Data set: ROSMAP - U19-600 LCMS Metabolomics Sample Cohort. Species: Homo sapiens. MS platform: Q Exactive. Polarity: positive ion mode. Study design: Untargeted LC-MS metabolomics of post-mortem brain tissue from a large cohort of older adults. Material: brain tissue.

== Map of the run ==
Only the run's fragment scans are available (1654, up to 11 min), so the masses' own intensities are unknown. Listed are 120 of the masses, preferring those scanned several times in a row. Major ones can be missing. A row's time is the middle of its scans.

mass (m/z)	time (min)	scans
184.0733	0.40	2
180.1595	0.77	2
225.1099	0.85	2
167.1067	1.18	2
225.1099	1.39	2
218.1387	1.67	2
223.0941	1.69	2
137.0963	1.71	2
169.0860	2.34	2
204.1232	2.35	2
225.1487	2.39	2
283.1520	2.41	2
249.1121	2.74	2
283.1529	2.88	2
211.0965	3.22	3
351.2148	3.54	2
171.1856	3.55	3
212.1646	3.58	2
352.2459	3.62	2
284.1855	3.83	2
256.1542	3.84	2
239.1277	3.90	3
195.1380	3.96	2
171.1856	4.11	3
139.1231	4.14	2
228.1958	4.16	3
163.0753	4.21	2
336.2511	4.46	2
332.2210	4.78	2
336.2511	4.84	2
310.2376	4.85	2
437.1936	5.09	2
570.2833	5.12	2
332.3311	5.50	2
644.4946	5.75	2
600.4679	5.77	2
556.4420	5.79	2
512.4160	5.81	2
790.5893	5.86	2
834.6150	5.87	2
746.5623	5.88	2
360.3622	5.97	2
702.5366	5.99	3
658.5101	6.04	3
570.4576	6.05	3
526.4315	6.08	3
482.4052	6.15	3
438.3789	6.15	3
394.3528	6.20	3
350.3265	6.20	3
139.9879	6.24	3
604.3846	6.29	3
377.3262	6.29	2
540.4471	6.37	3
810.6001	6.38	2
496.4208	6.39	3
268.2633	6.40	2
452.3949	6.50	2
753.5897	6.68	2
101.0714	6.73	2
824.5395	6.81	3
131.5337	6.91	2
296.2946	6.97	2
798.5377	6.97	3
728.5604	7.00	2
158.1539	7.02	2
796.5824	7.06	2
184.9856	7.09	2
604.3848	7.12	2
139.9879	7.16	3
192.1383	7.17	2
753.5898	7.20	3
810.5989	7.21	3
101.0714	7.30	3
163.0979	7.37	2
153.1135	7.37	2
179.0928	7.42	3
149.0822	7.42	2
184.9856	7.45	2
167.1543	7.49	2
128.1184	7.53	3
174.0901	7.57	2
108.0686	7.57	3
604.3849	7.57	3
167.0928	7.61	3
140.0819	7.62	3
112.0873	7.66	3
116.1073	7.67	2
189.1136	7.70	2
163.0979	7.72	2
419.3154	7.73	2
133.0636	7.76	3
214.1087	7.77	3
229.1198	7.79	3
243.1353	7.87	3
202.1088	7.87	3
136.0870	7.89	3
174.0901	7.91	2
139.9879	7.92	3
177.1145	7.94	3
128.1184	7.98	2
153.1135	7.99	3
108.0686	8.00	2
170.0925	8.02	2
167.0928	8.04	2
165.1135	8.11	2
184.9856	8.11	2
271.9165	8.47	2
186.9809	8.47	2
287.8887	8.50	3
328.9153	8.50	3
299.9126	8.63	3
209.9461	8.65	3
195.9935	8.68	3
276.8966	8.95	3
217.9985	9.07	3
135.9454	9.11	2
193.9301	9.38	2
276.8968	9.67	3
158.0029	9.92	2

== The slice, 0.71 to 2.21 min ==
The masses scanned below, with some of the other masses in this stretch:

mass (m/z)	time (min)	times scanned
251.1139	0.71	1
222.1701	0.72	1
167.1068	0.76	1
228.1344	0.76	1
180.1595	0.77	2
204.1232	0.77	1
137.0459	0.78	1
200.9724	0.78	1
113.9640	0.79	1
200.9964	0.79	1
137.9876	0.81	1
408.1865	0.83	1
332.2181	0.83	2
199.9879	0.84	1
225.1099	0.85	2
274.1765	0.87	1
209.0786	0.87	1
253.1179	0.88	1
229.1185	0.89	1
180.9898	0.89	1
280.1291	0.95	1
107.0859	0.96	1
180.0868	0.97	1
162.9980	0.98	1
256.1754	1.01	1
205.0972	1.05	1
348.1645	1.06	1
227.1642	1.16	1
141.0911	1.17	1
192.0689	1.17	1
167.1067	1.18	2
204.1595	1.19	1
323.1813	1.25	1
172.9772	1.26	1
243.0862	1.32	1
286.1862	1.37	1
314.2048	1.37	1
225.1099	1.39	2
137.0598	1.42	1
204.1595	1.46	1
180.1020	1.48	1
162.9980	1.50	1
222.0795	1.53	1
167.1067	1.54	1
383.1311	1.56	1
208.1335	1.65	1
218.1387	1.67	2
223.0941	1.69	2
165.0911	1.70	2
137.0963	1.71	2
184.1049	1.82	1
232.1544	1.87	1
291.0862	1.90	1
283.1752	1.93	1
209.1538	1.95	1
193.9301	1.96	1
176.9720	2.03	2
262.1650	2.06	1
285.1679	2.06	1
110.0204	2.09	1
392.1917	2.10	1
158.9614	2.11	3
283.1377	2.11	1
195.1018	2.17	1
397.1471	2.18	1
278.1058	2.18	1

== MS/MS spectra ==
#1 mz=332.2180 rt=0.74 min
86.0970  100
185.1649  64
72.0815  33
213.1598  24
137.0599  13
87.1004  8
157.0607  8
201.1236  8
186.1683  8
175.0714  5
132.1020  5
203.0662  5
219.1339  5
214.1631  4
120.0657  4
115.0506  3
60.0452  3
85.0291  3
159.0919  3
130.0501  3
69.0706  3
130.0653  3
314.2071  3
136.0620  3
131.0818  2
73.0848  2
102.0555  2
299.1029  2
Likely formula C15H29N3O5 ([M+H]+, ion C15H30N3O5+). Estimated probability 0.97.
Peaks: 219.1339 C9H19N2O4+ | 213.1598 C11H21N2O2+ | 203.0662 C7H11N2O5+ | 201.1236 C9H17N2O3+ | 185.1649 C10H21N2O+ | 175.0714 C6H11N2O4+ | 157.0607 C6H9N2O3+ | 137.0599 C8H9O2+ | 132.1020 C6H14NO2+ | 120.0657 C4H10NO3+ | 86.0970 C5H12N+ | 72.0815 C4H10N+
Structure candidates for C15H29N3O5 [M+H]+, most likely first: Leu-Val-Thr, CC(C)CC(N)C(=O)NC(C(=O)NC(C(=O)O)C(C)O)C(C)C: 0.09 | Ile-Val-Thr, CCC(C)C(N)C(=O)NC(C(=O)NC(C(=O)O)C(C)O)C(C)C: 0.03 | not listed: 0.88

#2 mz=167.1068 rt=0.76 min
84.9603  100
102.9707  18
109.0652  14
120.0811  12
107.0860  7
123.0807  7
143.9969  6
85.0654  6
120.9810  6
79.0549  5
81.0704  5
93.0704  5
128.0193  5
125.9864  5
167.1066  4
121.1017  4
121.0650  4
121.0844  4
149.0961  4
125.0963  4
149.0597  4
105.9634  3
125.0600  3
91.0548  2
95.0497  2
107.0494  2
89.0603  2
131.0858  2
Small ions: 123.0807 C8H11O+, 120.0811 C8H10N+, 109.0652 C7H9O+, 107.0860 C8H11+, 85.0654 C5H9O+, 79.0549 C6H7+.

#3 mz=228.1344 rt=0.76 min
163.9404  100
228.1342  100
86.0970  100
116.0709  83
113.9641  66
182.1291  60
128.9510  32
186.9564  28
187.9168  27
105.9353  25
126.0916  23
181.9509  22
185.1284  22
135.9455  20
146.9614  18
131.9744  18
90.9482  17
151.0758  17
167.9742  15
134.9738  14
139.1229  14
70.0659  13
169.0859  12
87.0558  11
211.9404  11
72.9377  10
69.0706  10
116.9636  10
Ion formula probably C10H18N3O3+.

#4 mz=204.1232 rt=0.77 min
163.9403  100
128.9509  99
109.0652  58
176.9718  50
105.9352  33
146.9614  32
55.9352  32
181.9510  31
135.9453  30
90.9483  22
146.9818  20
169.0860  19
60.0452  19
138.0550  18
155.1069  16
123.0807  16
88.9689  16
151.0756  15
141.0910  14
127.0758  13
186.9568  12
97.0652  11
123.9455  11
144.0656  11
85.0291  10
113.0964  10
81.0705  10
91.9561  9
Likely formula C9H14O4 ([M+NH4]+, ion C9H18NO4+). Some main peaks are unassigned, so the spectrum may be mixed.

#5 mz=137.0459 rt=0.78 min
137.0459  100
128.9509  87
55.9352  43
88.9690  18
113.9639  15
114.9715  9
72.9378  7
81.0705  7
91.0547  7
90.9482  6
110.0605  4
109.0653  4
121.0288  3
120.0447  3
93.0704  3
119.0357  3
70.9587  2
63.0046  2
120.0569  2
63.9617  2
Ion formula probably C5H5N4O+. This scan alone may not settle the call. Some main peaks are unassigned, so the spectrum may be mixed.

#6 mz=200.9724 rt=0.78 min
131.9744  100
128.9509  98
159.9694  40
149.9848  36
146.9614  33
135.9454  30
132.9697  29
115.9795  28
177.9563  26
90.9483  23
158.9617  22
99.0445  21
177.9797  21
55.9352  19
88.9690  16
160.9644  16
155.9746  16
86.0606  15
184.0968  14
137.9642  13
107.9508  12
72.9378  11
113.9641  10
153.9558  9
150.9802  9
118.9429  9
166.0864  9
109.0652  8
Probably not a sample metabolite as such: iron adduct ion, FeC5H7NO4+. Estimated probability 0.97.

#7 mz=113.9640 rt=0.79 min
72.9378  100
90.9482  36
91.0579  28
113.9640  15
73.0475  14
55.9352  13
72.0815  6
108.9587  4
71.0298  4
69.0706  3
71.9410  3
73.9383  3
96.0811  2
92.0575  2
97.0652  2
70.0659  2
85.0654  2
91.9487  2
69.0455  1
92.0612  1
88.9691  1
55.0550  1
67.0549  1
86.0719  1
Probably not a sample metabolite as such: iron adduct ion, FeC2H4NO+. Estimated probability 0.97.

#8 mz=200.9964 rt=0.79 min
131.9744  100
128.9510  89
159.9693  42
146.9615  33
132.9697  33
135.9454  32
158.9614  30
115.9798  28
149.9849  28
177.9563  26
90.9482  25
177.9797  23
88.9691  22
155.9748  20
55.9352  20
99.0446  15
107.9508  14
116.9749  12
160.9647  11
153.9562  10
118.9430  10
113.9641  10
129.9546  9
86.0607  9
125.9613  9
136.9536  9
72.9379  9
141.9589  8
Reads as inorganic or metal-containing ion. Estimated probability 0.80.

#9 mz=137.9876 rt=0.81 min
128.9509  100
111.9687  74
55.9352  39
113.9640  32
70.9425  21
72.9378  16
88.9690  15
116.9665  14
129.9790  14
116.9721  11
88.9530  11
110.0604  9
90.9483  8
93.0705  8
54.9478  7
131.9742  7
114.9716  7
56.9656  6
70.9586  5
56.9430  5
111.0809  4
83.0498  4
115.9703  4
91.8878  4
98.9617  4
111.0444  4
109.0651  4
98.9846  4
Reads as inorganic or metal-containing ion. Estimated probability 0.80.

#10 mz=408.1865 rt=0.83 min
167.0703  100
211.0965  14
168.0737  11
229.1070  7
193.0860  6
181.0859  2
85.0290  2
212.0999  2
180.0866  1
[M+NH4]+ of C17H26O10; a weak lead is COc1cc(CC(O)CO)cc(OC)c1OC1OC(CO)C(O)C(O)C1O or something close to it. Estimated probability 0.53.
Peaks: 229.1070 C11H17O5+ | 211.0965 C11H15O4+ | 193.0860 C11H13O3+ | 167.0703 C9H11O3+

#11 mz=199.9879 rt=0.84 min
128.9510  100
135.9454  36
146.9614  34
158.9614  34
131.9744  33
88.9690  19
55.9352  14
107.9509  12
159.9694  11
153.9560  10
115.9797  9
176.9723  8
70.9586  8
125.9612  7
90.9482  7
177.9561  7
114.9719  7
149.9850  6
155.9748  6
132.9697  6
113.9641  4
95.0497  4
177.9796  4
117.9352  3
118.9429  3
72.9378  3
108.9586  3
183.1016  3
Reads as inorganic or metal-containing ion. Estimated probability 0.80.

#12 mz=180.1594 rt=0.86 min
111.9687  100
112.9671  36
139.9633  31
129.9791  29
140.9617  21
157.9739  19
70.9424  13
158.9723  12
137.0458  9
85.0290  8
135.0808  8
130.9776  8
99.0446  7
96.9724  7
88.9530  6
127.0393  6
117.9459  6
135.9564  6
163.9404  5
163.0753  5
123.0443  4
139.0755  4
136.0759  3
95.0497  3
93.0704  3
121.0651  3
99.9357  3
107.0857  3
Reads as inorganic or metal-containing ion. This scan alone may not settle the call. Estimated probability 0.78.

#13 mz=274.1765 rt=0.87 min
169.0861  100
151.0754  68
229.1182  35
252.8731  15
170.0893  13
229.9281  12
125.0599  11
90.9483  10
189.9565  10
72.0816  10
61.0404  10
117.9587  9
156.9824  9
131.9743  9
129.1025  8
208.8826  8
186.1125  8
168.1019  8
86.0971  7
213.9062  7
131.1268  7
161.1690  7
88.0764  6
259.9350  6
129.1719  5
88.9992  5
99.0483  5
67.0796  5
Likely formula C12H23N3O4 ([M+H]+, ion C12H24N3O4+). This scan alone may not settle the call. Estimated probability 0.87.
Peaks: 229.1182 C10H17N2O4+ | 186.1125 C9H16NO3+ | 169.0861 C9H13O3+ | 168.1019 C9H14NO2+ | 151.0754 C9H11O2+ | 129.1025 C6H13N2O+ | 125.0599 C7H9O2+ | 88.0764 C4H10NO+ | 86.0971 C5H12N+ | 72.0816 C4H10N+
Structure candidates for C12H23N3O4 [M+H]+, most likely first: Gly-Val-Val, CC(C)C(NC(=O)C(NC(=O)CN)C(C)C)C(=O)O: 0.37 | Val-Gly-Val, CC(C)C(N)C(=O)NCC(=O)NC(C(=O)O)C(C)C: 0.04 | not listed: 0.59

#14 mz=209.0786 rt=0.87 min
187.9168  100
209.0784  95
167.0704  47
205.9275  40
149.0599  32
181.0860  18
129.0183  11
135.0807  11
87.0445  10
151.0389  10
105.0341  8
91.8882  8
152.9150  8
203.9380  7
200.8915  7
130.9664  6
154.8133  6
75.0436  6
Ion formula C9H14NaO4+; adduct and structure open. This ion alone may not settle the call.

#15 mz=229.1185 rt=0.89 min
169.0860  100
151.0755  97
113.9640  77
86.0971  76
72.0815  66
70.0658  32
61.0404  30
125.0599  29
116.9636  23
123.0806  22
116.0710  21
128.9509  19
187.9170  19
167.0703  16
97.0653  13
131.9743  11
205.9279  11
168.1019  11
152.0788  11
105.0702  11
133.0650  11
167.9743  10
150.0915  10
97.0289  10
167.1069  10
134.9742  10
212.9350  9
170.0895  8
Likely formula C10H16N2O4 ([M+H]+, ion C10H17N2O4+). Estimated probability 0.80.
Peaks: 169.0860 C9H13O3+ | 168.1019 C9H14NO2+ | 167.0703 C9H11O3+ | 151.0755 C9H11O2+ | 150.0915 C9H12NO+ | 133.0650 C9H9O+ | 125.0599 C7H9O2+ | 123.0806 C8H11O+ | 116.0710 C5H10NO2+ | 105.0702 C8H9+ | 97.0653 C6H9O+ | 97.0289 C5H5O2+ | 86.0971 C5H12N+ | 72.0815 C4H10N+ | 70.0658 C4H8N+

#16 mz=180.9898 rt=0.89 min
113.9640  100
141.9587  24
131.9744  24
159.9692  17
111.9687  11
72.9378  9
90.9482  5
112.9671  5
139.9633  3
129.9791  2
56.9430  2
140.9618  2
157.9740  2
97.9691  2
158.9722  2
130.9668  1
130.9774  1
Reads as inorganic or metal-containing ion. Estimated probability 0.80.

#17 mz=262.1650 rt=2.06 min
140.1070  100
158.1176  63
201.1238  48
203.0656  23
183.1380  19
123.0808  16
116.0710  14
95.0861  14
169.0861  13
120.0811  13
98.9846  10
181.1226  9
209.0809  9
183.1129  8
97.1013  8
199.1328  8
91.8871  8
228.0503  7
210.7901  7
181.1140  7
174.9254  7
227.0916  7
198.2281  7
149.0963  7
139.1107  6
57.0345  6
Ion formula C12H24NO5+; adduct and structure open. This scan alone may not settle the call. Estimated probability 0.92.
Peaks: 199.1328 C11H19O3+ | 183.1380 C11H19O2+ | 181.1226 C11H17O2+ | 169.0861 C9H13O3+ | 158.1176 C8H16NO2+ | 149.0963 C10H13O+ | 123.0808 C8H11O+ | 97.1013 C7H13+ | 95.0861 C7H11+ | 57.0345 C3H5O+

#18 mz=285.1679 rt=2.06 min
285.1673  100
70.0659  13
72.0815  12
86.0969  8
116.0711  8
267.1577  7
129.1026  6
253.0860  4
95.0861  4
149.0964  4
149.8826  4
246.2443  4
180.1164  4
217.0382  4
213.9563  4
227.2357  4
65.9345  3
Precursor loses H2O to 267.1577. Small ions: 129.1026 C6H13N2O+, 95.0861 C7H11+, 86.0969 C5H12N+.

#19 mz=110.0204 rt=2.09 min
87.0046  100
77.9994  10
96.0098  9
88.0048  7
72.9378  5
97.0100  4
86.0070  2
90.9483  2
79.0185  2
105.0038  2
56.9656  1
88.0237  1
Reads as inorganic or metal-containing ion. This scan alone may not settle the call. Estimated probability 0.89.

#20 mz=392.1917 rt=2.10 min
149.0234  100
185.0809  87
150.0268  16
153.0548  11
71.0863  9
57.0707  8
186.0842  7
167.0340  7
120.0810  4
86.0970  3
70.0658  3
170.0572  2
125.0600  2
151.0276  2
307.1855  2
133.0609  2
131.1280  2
Ion formula probably C17H30NO9+. Estimated probability 0.60.
Peaks: 185.0809 C9H13O4+ | 167.0340 C8H7O4+ | 153.0548 C8H9O3+ | 149.0234 C8H5O3+ | 71.0863 C5H11+ | 57.0707 C4H9+

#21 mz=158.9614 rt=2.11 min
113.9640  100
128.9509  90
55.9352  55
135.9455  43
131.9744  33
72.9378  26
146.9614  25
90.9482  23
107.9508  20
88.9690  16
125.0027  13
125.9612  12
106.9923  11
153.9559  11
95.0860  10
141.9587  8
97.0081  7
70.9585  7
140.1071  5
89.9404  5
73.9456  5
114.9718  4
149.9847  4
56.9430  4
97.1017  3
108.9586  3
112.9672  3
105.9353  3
Reads as salt cluster ion. Estimated probability 0.80.

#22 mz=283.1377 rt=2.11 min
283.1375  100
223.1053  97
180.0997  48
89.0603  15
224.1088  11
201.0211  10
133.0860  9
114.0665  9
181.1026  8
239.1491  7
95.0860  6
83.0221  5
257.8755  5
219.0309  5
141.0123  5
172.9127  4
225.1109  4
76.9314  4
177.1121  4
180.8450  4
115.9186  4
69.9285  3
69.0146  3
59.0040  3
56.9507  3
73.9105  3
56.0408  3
Small ions: 133.0860 C6H13O3+, 114.0665 C4H8N3O+, 95.0860 C7H11+, 89.0603 C4H9O2+.

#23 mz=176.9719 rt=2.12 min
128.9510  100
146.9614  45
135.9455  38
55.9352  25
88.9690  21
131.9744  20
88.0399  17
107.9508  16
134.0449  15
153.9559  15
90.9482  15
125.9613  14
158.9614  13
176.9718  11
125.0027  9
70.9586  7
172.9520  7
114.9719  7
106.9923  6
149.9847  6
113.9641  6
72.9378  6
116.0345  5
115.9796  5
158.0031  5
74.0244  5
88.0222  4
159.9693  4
Reads as inorganic or metal-containing ion. Estimated probability 0.80.

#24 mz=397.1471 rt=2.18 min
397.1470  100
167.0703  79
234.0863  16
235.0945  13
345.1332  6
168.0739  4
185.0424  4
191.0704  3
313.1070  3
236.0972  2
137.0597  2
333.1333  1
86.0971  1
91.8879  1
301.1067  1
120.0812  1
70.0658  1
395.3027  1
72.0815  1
[M+Na]+ of C17H26O9; a weak lead is Dihydrosyringin, COc1cc(CCCO)cc(OC)c1OC1OC(CO)C(O)C(O)C1O or something close to it. Estimated probability 0.51.
Peaks: 397.1470 C17H26NaO9+ precursor | 235.0945 C11H16NaO4+ | 234.0863 C11H15NaO4+• | 191.0704 C11H11O3+ | 185.0424 C6H10NaO5+ | 167.0703 C9H11O3+
Structure candidates for C17H26O9 [M+Na]+, most likely first: Dihydrosyringin, COc1cc(CCCO)cc(OC)c1OC1OC(CO)C(O)C(O)C1O: 0.41 | not listed: 0.59

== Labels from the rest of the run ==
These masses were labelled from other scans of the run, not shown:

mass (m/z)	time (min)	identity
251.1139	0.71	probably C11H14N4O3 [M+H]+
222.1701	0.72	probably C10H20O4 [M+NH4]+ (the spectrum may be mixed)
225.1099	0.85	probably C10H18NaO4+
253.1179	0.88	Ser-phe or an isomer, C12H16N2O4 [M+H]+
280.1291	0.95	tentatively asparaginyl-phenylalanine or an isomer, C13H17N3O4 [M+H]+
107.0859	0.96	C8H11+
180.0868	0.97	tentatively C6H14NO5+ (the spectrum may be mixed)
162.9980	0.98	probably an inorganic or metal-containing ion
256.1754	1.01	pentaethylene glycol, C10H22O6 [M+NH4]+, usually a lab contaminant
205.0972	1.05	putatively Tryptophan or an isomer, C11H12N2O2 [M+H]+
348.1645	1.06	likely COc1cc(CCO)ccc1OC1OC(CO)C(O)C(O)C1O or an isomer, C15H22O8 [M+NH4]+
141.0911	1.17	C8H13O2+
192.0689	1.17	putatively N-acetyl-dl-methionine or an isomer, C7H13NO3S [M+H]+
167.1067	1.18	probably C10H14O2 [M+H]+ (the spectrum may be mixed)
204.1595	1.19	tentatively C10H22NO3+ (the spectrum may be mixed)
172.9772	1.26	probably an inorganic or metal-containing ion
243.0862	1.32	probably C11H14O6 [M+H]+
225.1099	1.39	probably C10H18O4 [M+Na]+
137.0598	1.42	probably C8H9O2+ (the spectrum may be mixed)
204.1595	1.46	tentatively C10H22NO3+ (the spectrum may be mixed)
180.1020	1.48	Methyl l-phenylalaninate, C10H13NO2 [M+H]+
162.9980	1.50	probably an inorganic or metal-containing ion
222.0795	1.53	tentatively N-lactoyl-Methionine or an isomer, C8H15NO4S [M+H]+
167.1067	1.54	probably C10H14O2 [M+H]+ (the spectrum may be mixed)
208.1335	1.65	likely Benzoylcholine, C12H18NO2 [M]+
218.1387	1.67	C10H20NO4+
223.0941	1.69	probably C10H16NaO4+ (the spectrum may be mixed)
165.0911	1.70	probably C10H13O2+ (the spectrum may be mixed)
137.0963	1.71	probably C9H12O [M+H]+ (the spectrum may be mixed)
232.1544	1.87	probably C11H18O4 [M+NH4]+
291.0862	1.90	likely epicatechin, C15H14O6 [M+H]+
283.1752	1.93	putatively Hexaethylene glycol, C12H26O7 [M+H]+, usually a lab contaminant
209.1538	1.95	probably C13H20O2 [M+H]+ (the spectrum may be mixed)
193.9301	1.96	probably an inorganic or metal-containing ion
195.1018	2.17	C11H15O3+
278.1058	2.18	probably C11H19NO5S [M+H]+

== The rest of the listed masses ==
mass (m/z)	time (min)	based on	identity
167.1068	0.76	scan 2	no label
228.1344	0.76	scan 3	tentatively C10H18N3O3+
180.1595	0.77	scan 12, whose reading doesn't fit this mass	no label
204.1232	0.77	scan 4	probably C9H14O4 [M+NH4]+ (the spectrum may be mixed)
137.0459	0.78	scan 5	tentatively C5H5N4O+ (the spectrum may be mixed)
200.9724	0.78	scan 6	probably an iron adduct ion
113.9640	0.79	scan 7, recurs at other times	probably an iron adduct ion (perhaps background, or a peak's tail)
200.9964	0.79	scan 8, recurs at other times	probably an inorganic or metal-containing ion (perhaps background, or a peak's tail)
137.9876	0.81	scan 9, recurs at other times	probably an inorganic or metal-containing ion (perhaps background, or a peak's tail)
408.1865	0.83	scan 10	tentatively COc1cc(CC(O)CO)cc(OC)c1OC1OC(CO)C(O)C(O)C1O or an isomer, C17H26O10 [M+NH4]+
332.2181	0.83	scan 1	probably C15H29N3O5 [M+H]+
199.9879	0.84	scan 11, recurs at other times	probably an inorganic or metal-containing ion (perhaps background, or a peak's tail)
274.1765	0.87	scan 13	probably C12H23N3O4 [M+H]+
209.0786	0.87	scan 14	probably C9H14NaO4+
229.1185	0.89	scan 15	probably C10H16N2O4 [M+H]+
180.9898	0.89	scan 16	probably an inorganic or metal-containing ion
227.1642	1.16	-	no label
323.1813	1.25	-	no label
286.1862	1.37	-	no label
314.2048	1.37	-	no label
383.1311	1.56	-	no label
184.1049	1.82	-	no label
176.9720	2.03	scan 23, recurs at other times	probably an inorganic or metal-containing ion (perhaps background, or a peak's tail)
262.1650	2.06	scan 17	probably C12H24NO5+
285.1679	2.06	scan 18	no label
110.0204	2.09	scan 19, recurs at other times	probably an inorganic or metal-containing ion (perhaps background, or a peak's tail)
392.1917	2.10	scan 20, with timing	probably [M+NH4]+ of the molecule that gives 397.1471 (tentatively Dihydrosyringin or an isomer)
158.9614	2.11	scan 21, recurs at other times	probably a salt cluster ion (perhaps background, or a peak's tail)
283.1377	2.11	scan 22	no label
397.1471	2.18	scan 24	tentatively Dihydrosyringin or an isomer, C17H26O9 [M+Na]+

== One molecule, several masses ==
- At 2.18 min, 2 masses probably come from one molecule, tentatively Dihydrosyringin or an isomer (C17H26O9): 397.1471 [M+Na]+ and 392.1917 [M+NH4]+.